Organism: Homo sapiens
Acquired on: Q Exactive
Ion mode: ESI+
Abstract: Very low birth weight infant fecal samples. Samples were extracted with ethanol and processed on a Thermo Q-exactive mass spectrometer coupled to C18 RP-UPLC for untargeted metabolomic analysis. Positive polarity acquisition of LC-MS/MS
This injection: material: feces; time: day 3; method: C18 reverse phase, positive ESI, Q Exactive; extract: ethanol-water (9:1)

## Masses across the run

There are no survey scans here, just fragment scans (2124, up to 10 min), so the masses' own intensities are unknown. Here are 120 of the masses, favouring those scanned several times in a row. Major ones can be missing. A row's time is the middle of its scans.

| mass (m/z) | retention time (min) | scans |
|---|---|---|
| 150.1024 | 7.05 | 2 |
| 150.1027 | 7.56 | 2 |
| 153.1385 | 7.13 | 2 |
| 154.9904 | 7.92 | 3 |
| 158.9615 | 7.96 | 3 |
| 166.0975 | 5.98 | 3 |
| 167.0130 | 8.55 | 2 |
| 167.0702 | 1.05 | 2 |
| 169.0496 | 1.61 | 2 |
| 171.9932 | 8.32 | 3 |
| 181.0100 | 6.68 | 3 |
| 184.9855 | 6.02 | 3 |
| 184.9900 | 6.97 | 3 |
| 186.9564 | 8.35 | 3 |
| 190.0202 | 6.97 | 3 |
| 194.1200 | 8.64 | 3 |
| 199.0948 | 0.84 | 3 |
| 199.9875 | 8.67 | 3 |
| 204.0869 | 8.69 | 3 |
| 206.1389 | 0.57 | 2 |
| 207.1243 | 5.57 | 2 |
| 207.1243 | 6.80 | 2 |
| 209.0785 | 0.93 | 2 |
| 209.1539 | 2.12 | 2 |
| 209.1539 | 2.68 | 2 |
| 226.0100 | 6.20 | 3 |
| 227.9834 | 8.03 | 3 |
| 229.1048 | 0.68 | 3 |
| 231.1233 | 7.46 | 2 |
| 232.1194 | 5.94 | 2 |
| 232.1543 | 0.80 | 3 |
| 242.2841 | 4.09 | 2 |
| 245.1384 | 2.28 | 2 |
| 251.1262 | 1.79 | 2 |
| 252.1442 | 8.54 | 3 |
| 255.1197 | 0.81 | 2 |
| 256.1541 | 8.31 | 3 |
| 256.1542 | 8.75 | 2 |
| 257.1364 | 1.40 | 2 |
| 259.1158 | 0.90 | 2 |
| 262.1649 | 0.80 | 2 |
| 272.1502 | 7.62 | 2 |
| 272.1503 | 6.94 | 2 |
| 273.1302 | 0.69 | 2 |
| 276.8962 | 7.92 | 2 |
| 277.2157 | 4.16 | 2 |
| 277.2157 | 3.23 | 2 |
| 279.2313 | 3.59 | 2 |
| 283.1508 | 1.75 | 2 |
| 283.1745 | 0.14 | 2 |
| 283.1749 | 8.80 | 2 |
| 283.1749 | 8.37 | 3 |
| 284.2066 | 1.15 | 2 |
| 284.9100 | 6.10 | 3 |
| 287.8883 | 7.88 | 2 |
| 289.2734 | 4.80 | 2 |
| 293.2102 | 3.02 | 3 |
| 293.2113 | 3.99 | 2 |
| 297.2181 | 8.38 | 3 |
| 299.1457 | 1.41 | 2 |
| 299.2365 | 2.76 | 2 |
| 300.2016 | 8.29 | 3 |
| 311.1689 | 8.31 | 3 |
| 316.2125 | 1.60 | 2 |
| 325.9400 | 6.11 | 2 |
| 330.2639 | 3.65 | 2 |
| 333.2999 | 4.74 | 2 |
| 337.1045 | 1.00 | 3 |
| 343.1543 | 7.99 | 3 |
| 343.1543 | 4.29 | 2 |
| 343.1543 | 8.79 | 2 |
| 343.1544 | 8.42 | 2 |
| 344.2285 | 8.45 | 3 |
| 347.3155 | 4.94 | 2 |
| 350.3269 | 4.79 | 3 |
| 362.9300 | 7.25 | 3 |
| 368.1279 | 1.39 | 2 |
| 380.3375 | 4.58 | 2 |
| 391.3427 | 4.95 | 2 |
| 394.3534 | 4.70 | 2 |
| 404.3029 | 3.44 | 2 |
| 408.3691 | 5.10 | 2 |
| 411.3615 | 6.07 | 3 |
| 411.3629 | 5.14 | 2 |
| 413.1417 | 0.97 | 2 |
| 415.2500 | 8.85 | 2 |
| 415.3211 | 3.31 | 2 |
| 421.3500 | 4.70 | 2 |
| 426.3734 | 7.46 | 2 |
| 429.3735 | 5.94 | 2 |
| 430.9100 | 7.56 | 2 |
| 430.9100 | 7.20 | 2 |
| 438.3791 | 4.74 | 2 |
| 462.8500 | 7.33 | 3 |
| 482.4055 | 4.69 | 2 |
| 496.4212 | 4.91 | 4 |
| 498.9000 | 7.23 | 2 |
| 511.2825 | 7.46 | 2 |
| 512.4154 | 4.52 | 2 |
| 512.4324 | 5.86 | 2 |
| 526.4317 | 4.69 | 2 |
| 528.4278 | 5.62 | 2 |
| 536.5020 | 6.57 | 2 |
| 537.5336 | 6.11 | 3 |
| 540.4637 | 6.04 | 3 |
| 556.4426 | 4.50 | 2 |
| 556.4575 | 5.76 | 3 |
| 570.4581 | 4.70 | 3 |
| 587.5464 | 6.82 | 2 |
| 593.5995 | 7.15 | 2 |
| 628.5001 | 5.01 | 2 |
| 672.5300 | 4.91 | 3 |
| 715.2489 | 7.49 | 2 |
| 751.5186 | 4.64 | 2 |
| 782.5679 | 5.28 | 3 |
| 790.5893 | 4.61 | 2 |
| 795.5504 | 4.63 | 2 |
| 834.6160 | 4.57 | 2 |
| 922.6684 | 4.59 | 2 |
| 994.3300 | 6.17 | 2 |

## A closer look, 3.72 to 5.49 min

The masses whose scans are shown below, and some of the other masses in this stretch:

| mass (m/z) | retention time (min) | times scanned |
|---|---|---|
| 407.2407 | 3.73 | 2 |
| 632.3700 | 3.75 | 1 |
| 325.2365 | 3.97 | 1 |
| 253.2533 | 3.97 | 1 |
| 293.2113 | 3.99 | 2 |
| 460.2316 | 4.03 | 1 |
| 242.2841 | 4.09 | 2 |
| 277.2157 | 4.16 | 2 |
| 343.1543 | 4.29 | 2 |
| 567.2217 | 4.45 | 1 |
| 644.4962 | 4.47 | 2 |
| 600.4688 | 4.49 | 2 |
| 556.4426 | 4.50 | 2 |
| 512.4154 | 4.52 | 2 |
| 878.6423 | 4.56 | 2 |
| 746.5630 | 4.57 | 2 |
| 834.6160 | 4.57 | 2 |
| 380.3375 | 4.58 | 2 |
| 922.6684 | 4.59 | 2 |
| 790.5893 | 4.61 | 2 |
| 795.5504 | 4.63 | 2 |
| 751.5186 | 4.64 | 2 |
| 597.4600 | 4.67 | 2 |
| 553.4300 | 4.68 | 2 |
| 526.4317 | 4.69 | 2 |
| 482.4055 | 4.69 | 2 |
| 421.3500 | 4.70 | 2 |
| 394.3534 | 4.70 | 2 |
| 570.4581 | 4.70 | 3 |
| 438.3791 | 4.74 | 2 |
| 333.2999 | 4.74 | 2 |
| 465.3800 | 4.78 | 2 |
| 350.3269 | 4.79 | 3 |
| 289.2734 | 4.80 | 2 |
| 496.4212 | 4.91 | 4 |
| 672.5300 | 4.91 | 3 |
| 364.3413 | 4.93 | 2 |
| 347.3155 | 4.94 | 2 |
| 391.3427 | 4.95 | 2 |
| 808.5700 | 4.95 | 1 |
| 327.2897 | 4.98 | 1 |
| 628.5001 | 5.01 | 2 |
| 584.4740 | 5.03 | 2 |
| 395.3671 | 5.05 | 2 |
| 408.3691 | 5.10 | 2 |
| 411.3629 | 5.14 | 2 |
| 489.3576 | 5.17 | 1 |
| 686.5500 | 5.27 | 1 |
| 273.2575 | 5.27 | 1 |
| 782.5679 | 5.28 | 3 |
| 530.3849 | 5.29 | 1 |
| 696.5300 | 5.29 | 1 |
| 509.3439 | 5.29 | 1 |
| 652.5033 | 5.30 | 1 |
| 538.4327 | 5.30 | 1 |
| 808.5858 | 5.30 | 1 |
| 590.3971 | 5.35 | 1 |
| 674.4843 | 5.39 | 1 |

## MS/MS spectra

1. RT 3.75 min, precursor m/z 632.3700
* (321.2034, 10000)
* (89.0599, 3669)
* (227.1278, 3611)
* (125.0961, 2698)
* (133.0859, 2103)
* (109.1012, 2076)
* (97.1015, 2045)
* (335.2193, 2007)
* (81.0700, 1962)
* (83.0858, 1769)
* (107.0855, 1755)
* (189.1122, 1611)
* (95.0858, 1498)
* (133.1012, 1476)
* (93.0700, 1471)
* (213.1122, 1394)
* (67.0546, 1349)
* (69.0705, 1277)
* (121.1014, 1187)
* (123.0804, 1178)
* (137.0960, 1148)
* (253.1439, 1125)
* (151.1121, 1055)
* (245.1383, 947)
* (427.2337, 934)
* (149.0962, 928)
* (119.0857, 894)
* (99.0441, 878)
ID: Best ion formula, uncertain: C31H54NO12+.
Peaks: 67.0546 C5H7+; 69.0705 C5H9+; 81.0700 C6H9+; 83.0858 C6H11+; 89.0599 C4H9O2+; 93.0700 C7H9+; 95.0858 C7H11+; 97.1015 C7H13+; 99.0441 C5H7O2+; 107.0855 C8H11+; 109.1012 C8H13+; 119.0857 C9H11+; 121.1014 C9H13+; 123.0804 C8H11O+; 125.0961 C8H13O+; 133.0859 C6H13O3+; 133.1012 C10H13+; 137.0960 C9H13O+; 149.0962 C10H13O+; 151.1121 C10H15O+; 189.1122 C9H17O4+; 213.1122 C11H17O4+; 227.1278 C12H19O4+; 245.1383 C12H21O5+; 253.1439 C14H21O4+; 427.2337 C22H35O8+

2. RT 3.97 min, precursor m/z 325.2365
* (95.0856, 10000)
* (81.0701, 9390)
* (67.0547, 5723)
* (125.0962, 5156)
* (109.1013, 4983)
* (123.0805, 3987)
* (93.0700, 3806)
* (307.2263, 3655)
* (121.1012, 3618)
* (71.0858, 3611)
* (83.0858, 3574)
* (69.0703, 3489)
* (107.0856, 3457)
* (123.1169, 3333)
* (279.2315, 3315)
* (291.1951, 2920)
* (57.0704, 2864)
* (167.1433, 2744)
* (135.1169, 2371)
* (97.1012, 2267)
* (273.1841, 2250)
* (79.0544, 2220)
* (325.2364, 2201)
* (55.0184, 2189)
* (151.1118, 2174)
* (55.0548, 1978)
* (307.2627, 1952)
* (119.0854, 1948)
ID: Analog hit: 8-hydroxy-8-(3-octyloxiran-2-yl)octanoic acid | CCCCCCCCC1OC1C(O)CCCCCCC(=O)O | [M+H-2H2O]+ | delta +46.0055 | +CH2O2. That gives C19H33O4+. Treat the relationship as a lead only.
Peaks: 55.0548 C4H7+; 57.0704 C4H9+; 67.0547 C5H7+; 69.0703 C5H9+; 71.0858 C5H11+; 79.0544 C6H7+; 81.0701 C6H9+; 83.0858 C6H11+; 93.0700 C7H9+; 95.0856 C7H11+; 97.1012 C7H13+; 107.0856 C8H11+; 109.1013 C8H13+; 119.0854 C9H11+; 121.1012 C9H13+; 123.0805 C8H11O+; 123.1169 C9H15+; 135.1169 C10H15+; 279.2315 C18H31O2+ (CH2O2 lost); 307.2263 C19H31O3+ (H2O lost); 325.2364 C19H33O4+ (precursor)

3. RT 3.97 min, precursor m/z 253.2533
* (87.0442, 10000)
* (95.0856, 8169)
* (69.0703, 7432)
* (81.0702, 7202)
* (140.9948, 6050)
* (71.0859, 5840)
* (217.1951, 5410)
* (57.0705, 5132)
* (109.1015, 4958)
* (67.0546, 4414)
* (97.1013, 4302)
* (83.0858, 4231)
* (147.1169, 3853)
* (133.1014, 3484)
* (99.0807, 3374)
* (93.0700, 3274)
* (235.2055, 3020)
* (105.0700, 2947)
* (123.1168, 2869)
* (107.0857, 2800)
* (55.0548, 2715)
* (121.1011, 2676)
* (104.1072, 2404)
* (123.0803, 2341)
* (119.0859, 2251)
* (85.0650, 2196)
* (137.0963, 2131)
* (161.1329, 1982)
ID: Ion formula C17H33O+; adduct and structure open.
Peaks: 55.0548 C4H7+; 57.0705 C4H9+; 67.0546 C5H7+; 69.0703 C5H9+; 71.0859 C5H11+; 81.0702 C6H9+; 83.0858 C6H11+; 85.0650 C5H9O+; 93.0700 C7H9+; 95.0856 C7H11+; 97.1013 C7H13+; 99.0807 C6H11O+; 107.0857 C8H11+; 109.1015 C8H13+; 121.1011 C9H13+; 123.1168 C9H15+

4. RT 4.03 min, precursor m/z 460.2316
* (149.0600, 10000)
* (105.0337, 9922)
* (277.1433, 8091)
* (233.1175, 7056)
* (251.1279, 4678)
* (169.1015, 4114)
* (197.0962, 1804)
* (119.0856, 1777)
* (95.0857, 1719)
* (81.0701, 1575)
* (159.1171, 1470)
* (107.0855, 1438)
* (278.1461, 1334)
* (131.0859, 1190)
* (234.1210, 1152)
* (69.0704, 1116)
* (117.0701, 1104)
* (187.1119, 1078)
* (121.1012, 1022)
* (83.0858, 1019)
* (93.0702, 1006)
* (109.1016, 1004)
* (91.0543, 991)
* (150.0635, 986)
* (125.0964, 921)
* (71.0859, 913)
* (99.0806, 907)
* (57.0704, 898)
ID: C25H34NO7+; most likely C25H30O7 as [M+NH4]+. No structure assigned.
Peaks: 57.0704 C4H9+; 69.0704 C5H9+; 71.0859 C5H11+; 81.0701 C6H9+; 83.0858 C6H11+; 91.0543 C7H7+; 93.0702 C7H9+; 95.0857 C7H11+; 99.0806 C6H11O+; 105.0337 C7H5O+; 107.0855 C8H11+; 109.1016 C8H13+; 117.0701 C9H9+; 119.0856 C9H11+; 121.1012 C9H13+; 125.0964 C8H13O+; 131.0859 C10H11+; 149.0600 C9H9O2+; 159.1171 C12H15+; 169.1015 C13H13+; 187.1119 C13H15O+; 197.0962 C14H13O+; 233.1175 C14H17O3+; 251.1279 C14H19O4+; 277.1433 C16H21O4+

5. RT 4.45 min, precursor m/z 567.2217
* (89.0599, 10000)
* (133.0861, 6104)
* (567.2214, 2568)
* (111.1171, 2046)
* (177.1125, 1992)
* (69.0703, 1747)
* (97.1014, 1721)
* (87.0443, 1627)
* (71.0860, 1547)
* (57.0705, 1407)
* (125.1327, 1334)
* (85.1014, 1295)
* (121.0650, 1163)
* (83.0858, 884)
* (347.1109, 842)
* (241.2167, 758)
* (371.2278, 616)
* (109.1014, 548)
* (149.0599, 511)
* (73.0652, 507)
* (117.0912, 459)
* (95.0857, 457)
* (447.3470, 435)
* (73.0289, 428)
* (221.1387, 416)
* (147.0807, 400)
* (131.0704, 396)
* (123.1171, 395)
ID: C29H36NaO10+; most likely C29H36O10 as [M+Na]+. No structure assigned.
Ranked candidates for C29H36O10 [M+Na]+: 0.15 10-Deacetylbaccatin III, CC(=O)OC12COC1CC(O)C1(C)C(=O)C(O)C3=C(C)C(O)CC(O)(C(OC(=O)c4ccccc4)C21)C3(C)C; 0.85 other
Peaks: 57.0705 C4H9+; 69.0703 C5H9+; 71.0860 C5H11+; 73.0289 C3H5O2+; 73.0652 C4H9O+; 83.0858 C6H11+; 85.1014 C6H13+; 87.0443 C4H7O2+; 89.0599 C4H9O2+; 95.0857 C7H11+; 97.1014 C7H13+; 109.1014 C8H13+; 111.1171 C8H15+; 117.0912 C6H13O2+; 121.0650 C8H9O+; 125.1327 C9H17+; 133.0861 C6H13O3+; 147.0807 C10H11O+; 149.0599 C9H9O2+; 177.1125 C8H17O4+; 221.1387 C10H21O5+; 241.2167 C15H29O2+; 567.2214 C29H36NaO10+ (precursor)

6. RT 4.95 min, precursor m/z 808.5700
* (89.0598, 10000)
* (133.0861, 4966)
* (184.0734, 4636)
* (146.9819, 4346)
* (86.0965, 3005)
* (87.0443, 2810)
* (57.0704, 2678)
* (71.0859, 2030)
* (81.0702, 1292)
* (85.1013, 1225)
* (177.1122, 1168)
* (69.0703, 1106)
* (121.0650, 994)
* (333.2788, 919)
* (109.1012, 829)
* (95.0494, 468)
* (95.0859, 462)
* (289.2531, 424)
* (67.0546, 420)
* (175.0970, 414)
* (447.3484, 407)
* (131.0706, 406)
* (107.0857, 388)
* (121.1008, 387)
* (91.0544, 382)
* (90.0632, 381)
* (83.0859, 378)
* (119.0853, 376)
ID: By mass alone: 109.1012 C8H13+, 89.0598 C4H9O2+, 87.0443 C4H7O2+, 86.0965 C5H12N+, 85.1013 C6H13+, 81.0702 C6H9+, 71.0859 C5H11+, 69.0703 C5H9+, 57.0704 C4H9+. Often a marker: 89.0598 (polyethylene glycol unit); isomers are possible.

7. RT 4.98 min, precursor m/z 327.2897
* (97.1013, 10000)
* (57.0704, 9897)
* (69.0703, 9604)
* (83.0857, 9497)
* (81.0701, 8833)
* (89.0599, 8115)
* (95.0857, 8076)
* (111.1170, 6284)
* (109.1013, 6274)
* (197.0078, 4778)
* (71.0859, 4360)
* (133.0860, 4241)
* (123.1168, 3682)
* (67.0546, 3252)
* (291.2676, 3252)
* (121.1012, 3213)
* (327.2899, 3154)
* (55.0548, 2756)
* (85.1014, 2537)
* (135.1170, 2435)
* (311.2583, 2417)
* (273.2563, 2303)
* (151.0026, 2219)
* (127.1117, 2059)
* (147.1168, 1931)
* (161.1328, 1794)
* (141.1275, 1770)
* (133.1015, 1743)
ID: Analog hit: 9,10-Dihydroxystearic acid | CCCCCCCCC(O)C(O)CCCCCCCC(=O)O | [M+H-H2O]+ | delta +28.0313 | +C2H4. That gives C20H39O3+. The link is tentative.
Peaks: 55.0548 C4H7+; 57.0704 C4H9+; 67.0546 C5H7+; 69.0703 C5H9+; 71.0859 C5H11+; 81.0701 C6H9+; 83.0857 C6H11+; 85.1014 C6H13+; 95.0857 C7H11+; 97.1013 C7H13+; 109.1013 C8H13+; 111.1170 C8H15+; 123.1168 C9H15+; 133.1015 C10H13+; 141.1275 C9H17O+; 147.1168 C11H15+; 161.1328 C12H17+; 273.2563 C20H33+ (3 H2O lost); 291.2676 C20H35O+ (2 H2O lost); 327.2899 C20H39O3+ (precursor)

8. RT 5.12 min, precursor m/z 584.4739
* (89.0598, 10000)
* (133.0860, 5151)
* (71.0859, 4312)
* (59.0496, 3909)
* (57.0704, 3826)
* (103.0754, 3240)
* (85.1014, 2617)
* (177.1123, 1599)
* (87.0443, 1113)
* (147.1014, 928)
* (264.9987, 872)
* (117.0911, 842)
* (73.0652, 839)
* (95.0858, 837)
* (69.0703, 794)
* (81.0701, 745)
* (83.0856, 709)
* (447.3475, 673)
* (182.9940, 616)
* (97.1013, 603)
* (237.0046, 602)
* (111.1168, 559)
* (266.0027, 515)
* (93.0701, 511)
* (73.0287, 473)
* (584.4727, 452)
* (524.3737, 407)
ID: C30H66NO9+; most likely C30H62O9 as [M+NH4]+. No structure assigned.
Peaks: 57.0704 C4H9+; 59.0496 C3H7O+; 69.0703 C5H9+; 71.0859 C5H11+; 73.0287 C3H5O2+; 73.0652 C4H9O+; 81.0701 C6H9+; 83.0856 C6H11+; 85.1014 C6H13+; 87.0443 C4H7O2+; 89.0598 C4H9O2+; 93.0701 C7H9+; 95.0858 C7H11+; 97.1013 C7H13+; 103.0754 C5H11O2+; 111.1168 C8H15+; 117.0911 C6H13O2+; 133.0860 C6H13O3+; 147.1014 C7H15O3+; 177.1123 C8H17O4+; 584.4727 C30H66NO9+ (precursor)

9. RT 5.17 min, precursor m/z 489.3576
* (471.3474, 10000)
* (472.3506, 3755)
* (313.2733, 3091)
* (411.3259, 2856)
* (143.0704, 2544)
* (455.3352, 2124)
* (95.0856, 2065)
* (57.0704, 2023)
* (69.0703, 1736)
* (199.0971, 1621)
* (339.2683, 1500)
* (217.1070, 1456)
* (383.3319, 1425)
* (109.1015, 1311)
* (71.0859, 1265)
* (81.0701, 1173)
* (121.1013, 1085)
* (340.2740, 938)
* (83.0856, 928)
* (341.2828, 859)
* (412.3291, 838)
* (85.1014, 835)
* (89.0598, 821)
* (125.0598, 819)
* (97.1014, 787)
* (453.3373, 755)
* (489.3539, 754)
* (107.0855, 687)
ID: Ion formula C30H49O5+; adduct and structure open.
Peaks: 57.0704 C4H9+; 69.0703 C5H9+; 71.0859 C5H11+; 81.0701 C6H9+; 83.0856 C6H11+; 85.1014 C6H13+; 95.0856 C7H11+; 97.1014 C7H13+; 107.0855 C8H11+; 109.1015 C8H13+; 121.1013 C9H13+; 125.0598 C7H9O2+; 143.0704 C7H11O3+; 199.0971 C10H15O4+; 217.1070 C10H17O5+; 313.2733 C19H37O3+; 339.2683 C24H35O+; 341.2828 C24H37O+; 383.3319 C27H43O+; 411.3259 C28H43O2+ (C2H6O3 lost); 453.3373 C30H45O3+ (2 H2O lost); 471.3474 C30H47O4+ (H2O lost); 489.3539 C30H49O5+ (precursor)

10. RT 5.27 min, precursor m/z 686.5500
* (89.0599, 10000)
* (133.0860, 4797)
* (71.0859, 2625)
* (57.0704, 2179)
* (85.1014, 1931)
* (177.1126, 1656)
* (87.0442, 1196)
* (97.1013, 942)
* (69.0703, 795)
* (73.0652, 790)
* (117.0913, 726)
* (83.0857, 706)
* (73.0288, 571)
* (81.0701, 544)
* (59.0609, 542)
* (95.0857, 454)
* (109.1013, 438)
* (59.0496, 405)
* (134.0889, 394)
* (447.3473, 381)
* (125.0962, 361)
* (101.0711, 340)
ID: By mass alone: 97.1013 C7H13+, 89.0599 C4H9O2+, 87.0442 C4H7O2+, 85.1014 C6H13+, 83.0857 C6H11+, 81.0701 C6H9+, 73.0288 C3H5O2+, 71.0859 C5H11+, 69.0703 C5H9+, 59.0609 C2H7N2+, 57.0704 C4H9+. Often a marker: 89.0599 (polyethylene glycol unit); isomers are possible.

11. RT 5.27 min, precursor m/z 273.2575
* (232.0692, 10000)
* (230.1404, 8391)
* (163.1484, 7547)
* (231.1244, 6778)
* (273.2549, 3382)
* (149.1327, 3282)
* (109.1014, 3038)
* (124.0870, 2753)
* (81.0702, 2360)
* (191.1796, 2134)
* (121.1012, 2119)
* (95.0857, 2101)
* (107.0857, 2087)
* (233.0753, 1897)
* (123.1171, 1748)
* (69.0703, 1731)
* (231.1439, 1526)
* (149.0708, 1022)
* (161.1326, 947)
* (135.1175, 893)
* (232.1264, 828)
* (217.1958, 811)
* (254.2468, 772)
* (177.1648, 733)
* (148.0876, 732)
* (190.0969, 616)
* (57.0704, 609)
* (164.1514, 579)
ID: Ion formula C20H33+; adduct and structure open.

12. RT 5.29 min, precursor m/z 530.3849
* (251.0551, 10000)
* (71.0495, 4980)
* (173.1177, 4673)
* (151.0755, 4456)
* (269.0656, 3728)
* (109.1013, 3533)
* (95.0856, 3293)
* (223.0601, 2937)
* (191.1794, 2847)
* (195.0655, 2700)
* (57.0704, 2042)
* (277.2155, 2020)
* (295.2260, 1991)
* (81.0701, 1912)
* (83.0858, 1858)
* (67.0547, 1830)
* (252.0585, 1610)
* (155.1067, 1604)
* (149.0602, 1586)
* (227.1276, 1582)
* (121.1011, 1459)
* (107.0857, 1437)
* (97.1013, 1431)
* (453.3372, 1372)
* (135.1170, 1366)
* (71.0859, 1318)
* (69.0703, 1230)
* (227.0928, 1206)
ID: C32H52NO5+; most likely C32H48O5 as [M+NH4]+. No structure assigned. A better scan would help confirm this.
Peaks: 57.0704 C4H9+; 67.0547 C5H7+; 69.0703 C5H9+; 71.0495 C4H7O+; 71.0859 C5H11+; 81.0701 C6H9+; 83.0858 C6H11+; 95.0856 C7H11+; 97.1013 C7H13+; 107.0857 C8H11+; 109.1013 C8H13+; 121.1011 C9H13+; 135.1170 C10H15+; 149.0602 C9H9O2+; 151.0755 C9H11O2+; 155.1067 C9H15O2+; 173.1177 C9H17O3+; 191.1794 C14H23+; 195.0655 C10H11O4+; 223.0601 C11H11O5+; 227.0928 C11H15O5+; 227.1276 C12H19O4+; 277.2155 C18H29O2+; 295.2260 C18H31O3+; 453.3372 C30H45O3+ (C2H7NO2 lost)

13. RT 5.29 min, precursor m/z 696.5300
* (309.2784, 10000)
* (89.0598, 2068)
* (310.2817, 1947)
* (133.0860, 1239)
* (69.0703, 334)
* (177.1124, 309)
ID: [M+NH4]+ of C36H70O11; a weak lead is CCCCCCCCC=CCCCCCCCC(=O)OCCOCCOCCOCCOCCOCCOCCOCCOCCO or something close to it.
Peaks: 89.0598 C4H9O2+; 133.0860 C6H13O3+; 309.2784 C20H37O2+

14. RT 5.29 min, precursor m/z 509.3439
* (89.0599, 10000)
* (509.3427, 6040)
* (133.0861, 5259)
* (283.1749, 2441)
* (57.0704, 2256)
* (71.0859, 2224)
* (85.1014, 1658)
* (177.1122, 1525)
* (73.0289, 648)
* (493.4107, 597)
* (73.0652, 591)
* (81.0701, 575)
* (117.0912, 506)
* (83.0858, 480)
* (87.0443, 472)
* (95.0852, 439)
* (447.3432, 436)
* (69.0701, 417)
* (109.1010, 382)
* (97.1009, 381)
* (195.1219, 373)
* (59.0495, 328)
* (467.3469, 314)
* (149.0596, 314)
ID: Best ion formula, uncertain: C27H50NaO7+.
Peaks: 57.0704 C4H9+; 69.0701 C5H9+; 71.0859 C5H11+; 73.0289 C3H5O2+; 73.0652 C4H9O+; 81.0701 C6H9+; 83.0858 C6H11+; 85.1014 C6H13+; 87.0443 C4H7O2+; 95.0852 C7H11+; 117.0912 C6H13O2+; 283.1749 C12H27O7+; 447.3432 C26H48NaO4+ (CH2O3 lost); 509.3427 C27H50NaO7+ (precursor)

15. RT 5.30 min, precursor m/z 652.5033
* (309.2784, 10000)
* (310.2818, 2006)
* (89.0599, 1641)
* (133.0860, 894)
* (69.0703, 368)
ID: [M+NH4]+ of C34H66O10; a weak lead is CCCCCCCCC=CCCCCCCCC(=O)OCCOCCOCCOCCOCCOCCOCCOCCO or something close to it.
Peaks: 309.2784 C20H37O2+

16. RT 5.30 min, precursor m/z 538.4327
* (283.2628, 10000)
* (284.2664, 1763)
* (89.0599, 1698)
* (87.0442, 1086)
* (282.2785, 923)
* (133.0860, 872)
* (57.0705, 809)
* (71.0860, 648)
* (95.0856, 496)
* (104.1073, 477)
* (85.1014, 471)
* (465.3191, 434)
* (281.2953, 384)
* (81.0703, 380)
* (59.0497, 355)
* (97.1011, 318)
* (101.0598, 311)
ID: [M+NH4]+ of C28H56O8; a weak lead is CCCCCCCCCCCCCCCC(=O)OCCOCCOCCOCCOCCOCCO or something close to it.
Peaks: 57.0705 C4H9+; 71.0860 C5H11+; 85.1014 C6H13+; 87.0442 C4H7O2+; 95.0856 C7H11+; 282.2785 C18H36NO+; 283.2628 C18H35O2+

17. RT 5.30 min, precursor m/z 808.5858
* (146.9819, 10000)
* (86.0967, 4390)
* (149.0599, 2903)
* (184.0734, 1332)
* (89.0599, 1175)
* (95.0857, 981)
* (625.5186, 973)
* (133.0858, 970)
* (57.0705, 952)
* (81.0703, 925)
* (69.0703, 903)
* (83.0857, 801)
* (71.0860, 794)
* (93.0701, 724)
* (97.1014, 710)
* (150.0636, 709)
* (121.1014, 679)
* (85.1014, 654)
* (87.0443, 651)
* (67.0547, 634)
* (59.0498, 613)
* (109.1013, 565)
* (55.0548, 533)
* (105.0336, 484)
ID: C44H84NNaO8P+; most likely C44H84NO8P as [M+Na]+. No structure assigned. A better scan would help confirm this.
Peaks: 55.0548 C4H7+; 57.0705 C4H9+; 59.0498 C3H7O+; 67.0547 C5H7+; 69.0703 C5H9+; 71.0860 C5H11+; 81.0703 C6H9+; 83.0857 C6H11+; 85.1014 C6H13+; 86.0967 C5H12N+; 87.0443 C4H7O2+; 93.0701 C7H9+; 95.0857 C7H11+; 97.1014 C7H13+; 105.0336 C7H5O+; 109.1013 C8H13+; 121.1014 C9H13+; 146.9819 C2H5NaO4P+; 149.0599 C9H9O2+

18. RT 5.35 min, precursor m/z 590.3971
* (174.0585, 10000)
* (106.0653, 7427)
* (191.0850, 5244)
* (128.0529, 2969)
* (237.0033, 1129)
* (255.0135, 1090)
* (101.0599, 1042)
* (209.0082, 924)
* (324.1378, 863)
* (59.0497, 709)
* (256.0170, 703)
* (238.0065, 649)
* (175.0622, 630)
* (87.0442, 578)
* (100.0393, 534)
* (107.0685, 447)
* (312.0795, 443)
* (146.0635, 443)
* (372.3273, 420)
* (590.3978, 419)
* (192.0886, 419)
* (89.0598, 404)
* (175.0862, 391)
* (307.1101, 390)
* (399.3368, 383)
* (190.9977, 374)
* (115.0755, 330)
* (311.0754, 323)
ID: C33H56N3O4S+; most likely C33H55N3O4S as [M+H]+. No structure assigned.
Ranked candidates for C33H55N3O4S [M+H]+: 0.22 CCCCCCCCCCCCCCCCCC(=O)NC(C(=O)NCC1NC(C(=O)O)C(C)(C)S1)c1ccccc1 (in silico); 0.78 other
Peaks: 59.0497 C3H7O+; 87.0442 C4H7O2+; 100.0393 C4H6NO2+; 101.0599 C5H9O2+; 106.0653 C7H8N+; 128.0529 C6H10NS+; 146.0635 C6H12NOS+; 174.0585 C7H12NO2S+; 590.3978 C33H56N3O4S+ (precursor)

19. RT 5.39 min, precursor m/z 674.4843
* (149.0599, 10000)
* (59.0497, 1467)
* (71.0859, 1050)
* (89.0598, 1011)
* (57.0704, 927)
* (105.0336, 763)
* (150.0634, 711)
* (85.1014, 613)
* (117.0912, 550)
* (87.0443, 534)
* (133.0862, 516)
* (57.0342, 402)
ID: C36H68NO10+; most likely C36H64O10 as [M+NH4]+. No structure assigned.
Ranked candidates for C36H64O10 [M+NH4]+: 0.43 CCCCCCCCCCCCCOCCOCCOCCOCCOCCOCCOCCOCCOC(=O)c1ccccc1; 0.57 other
Peaks: 57.0342 C3H5O+; 57.0704 C4H9+; 59.0497 C3H7O+; 71.0859 C5H11+; 85.1014 C6H13+; 87.0443 C4H7O2+; 105.0336 C7H5O+; 117.0912 C6H13O2+; 149.0599 C9H9O2+

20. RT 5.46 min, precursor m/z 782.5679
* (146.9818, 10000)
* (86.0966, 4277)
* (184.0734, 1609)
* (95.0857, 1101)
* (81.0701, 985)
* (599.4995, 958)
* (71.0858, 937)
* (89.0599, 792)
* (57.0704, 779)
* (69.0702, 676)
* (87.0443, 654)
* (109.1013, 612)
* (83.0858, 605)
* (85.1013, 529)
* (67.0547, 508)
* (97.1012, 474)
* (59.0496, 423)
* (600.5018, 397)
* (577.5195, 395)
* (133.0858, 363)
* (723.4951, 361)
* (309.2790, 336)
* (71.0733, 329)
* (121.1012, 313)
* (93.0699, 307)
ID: [M+Na]+ of PC 34:1, C42H82NO8P.
Peaks: 57.0704 C4H9+; 59.0496 C3H7O+; 67.0547 C5H7+; 69.0702 C5H9+; 71.0858 C5H11+; 81.0701 C6H9+; 83.0858 C6H11+; 85.1013 C6H13+; 86.0966 C5H12N+; 87.0443 C4H7O2+; 95.0857 C7H11+; 97.1012 C7H13+; 109.1013 C8H13+; 146.9818 C2H5NaO4P+

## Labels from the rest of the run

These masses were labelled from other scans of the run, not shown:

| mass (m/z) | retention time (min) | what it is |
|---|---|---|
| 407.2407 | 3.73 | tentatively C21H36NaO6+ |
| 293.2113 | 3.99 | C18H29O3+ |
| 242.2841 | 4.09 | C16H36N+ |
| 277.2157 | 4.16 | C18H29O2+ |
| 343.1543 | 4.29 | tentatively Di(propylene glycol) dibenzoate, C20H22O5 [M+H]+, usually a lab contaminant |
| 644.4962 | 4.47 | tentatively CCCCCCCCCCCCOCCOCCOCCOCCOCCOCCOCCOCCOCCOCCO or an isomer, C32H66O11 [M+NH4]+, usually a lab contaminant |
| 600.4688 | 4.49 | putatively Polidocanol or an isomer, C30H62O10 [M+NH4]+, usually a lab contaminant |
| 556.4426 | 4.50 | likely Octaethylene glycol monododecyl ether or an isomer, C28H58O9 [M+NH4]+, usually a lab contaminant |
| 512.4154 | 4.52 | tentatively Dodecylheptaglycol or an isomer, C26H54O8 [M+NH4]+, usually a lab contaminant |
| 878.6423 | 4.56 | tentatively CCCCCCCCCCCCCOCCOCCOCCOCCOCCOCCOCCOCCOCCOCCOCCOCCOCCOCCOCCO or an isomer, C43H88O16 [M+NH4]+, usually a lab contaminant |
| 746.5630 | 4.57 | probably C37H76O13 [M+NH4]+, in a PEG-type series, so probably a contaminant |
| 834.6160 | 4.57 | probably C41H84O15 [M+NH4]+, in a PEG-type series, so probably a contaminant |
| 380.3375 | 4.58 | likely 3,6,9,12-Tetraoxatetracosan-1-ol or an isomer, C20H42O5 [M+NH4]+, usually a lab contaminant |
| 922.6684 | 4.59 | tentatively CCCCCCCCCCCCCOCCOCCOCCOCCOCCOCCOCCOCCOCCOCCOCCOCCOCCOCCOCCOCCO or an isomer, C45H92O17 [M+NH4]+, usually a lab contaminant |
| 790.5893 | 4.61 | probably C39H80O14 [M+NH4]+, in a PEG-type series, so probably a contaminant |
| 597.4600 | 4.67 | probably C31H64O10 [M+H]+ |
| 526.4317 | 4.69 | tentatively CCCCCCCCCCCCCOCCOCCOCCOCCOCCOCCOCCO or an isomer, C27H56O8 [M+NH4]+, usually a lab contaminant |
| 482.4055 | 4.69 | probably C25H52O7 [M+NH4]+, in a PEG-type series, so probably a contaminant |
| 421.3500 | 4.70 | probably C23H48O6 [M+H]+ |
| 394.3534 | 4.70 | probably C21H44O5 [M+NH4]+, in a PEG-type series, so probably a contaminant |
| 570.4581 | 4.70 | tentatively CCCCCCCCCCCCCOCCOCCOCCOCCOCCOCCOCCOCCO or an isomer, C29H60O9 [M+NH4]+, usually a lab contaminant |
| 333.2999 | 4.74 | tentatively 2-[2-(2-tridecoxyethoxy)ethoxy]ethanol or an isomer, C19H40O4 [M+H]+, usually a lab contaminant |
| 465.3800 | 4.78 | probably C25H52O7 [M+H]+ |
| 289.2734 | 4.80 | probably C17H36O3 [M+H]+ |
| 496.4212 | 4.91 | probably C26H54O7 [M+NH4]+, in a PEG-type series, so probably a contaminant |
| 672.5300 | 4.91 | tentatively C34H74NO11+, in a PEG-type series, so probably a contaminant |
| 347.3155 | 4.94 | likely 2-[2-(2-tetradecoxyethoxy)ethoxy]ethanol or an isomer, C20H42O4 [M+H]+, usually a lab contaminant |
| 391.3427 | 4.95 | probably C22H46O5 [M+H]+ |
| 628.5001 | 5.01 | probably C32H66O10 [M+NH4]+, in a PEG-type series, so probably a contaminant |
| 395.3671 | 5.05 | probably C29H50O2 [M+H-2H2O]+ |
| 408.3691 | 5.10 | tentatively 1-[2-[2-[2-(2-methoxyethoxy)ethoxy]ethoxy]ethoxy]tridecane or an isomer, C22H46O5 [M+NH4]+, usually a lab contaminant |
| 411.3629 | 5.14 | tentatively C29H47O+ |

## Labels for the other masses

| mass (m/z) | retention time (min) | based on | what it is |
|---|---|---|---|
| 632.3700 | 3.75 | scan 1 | tentatively C31H54NO12+ |
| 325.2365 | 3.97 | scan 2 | C19H33O4+ |
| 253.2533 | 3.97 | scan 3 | C17H33O+ |
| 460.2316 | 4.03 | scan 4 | probably C25H30O7 [M+NH4]+ |
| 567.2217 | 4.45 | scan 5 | probably C29H36O10 [M+Na]+ |
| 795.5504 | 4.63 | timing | probably [M+Na]+ of the molecule that gives 790.5893 (C39H80O14), in a PEG-type series, so probably a contaminant |
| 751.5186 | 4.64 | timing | probably [M+Na]+ of the molecule that gives 746.5630 (C37H76O13), in a PEG-type series, so probably a contaminant |
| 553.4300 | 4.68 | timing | probably [M+H]+ of the molecule that gives 570.4581 (tentatively CCCCCCCCCCCCCOCCOCCOCCOCCOCCOCCOCCOCCO or an isomer), usually a lab contaminant |
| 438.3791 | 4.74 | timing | probably [M+NH4]+ of the molecule that gives 421.3500 (C23H48O6) |
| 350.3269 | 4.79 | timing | probably [M+NH4]+ of the molecule that gives 333.2999 (tentatively 2-[2-(2-tridecoxyethoxy)ethoxy]ethanol or an isomer), usually a lab contaminant |
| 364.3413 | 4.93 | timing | probably [M+NH4]+ of the molecule that gives 347.3155 (likely 2-[2-(2-tetradecoxyethoxy)ethoxy]ethanol or an isomer), usually a lab contaminant |
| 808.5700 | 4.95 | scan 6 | not assigned |
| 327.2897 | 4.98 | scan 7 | C20H39O3+ |
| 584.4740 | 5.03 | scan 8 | probably C30H62O9 [M+NH4]+, in a PEG-type series, so probably a contaminant |
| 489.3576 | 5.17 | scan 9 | C30H49O5+ |
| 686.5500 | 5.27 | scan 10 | not assigned |
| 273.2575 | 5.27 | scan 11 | probably C20H33+ |
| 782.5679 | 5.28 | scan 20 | PC 34:1, C42H82NO8P [M+Na]+ |
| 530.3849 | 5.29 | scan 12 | probably C32H48O5 [M+NH4]+ |
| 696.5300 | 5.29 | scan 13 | tentatively CCCCCCCCC=CCCCCCCCC(=O)OCCOCCOCCOCCOCCOCCOCCOCCOCCO or an isomer, C36H70O11 [M+NH4]+, usually a lab contaminant |
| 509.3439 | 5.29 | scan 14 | tentatively C27H50NaO7+ |
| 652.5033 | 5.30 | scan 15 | tentatively CCCCCCCCC=CCCCCCCCC(=O)OCCOCCOCCOCCOCCOCCOCCOCCO or an isomer, C34H66O10 [M+NH4]+, usually a lab contaminant |
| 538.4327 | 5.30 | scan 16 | tentatively CCCCCCCCCCCCCCCC(=O)OCCOCCOCCOCCOCCOCCO or an isomer, C28H56O8 [M+NH4]+, usually a lab contaminant |
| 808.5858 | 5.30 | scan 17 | probably C44H84NO8P [M+Na]+ |
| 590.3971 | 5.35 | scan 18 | probably C33H55N3O4S [M+H]+ |
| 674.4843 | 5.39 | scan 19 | probably C36H64O10 [M+NH4]+ |

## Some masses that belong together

- At 4.57 min, 2 masses probably come from one molecule, C37H76O13, in a PEG-type series, so probably a contaminant: 746.5630 [M+NH4]+ and 751.5186 [M+Na]+.
- At 4.61 min, 2 masses probably come from one molecule, C39H80O14, in a PEG-type series, so probably a contaminant: 790.5893 [M+NH4]+ and 795.5504 [M+Na]+.
- At 4.70 min, 2 masses probably come from one molecule, C23H48O6: 421.3500 [M+H]+ and 438.3791 [M+NH4]+.
- At 4.70 min, 2 masses probably come from one molecule, tentatively CCCCCCCCCCCCCOCCOCCOCCOCCOCCOCCOCCOCCO or an isomer (C29H60O9), usually a lab contaminant: 570.4581 [M+NH4]+ and 553.4300 [M+H]+.
- At 4.74 min, 2 masses probably come from one molecule, tentatively 2-[2-(2-tridecoxyethoxy)ethoxy]ethanol or an isomer (C19H40O4), usually a lab contaminant: 333.2999 [M+H]+ and 350.3269 [M+NH4]+.
- At 4.94 min, 2 masses probably come from one molecule, likely 2-[2-(2-tetradecoxyethoxy)ethoxy]ethanol or an isomer (C20H42O4), usually a lab contaminant: 347.3155 [M+H]+ and 364.3413 [M+NH4]+.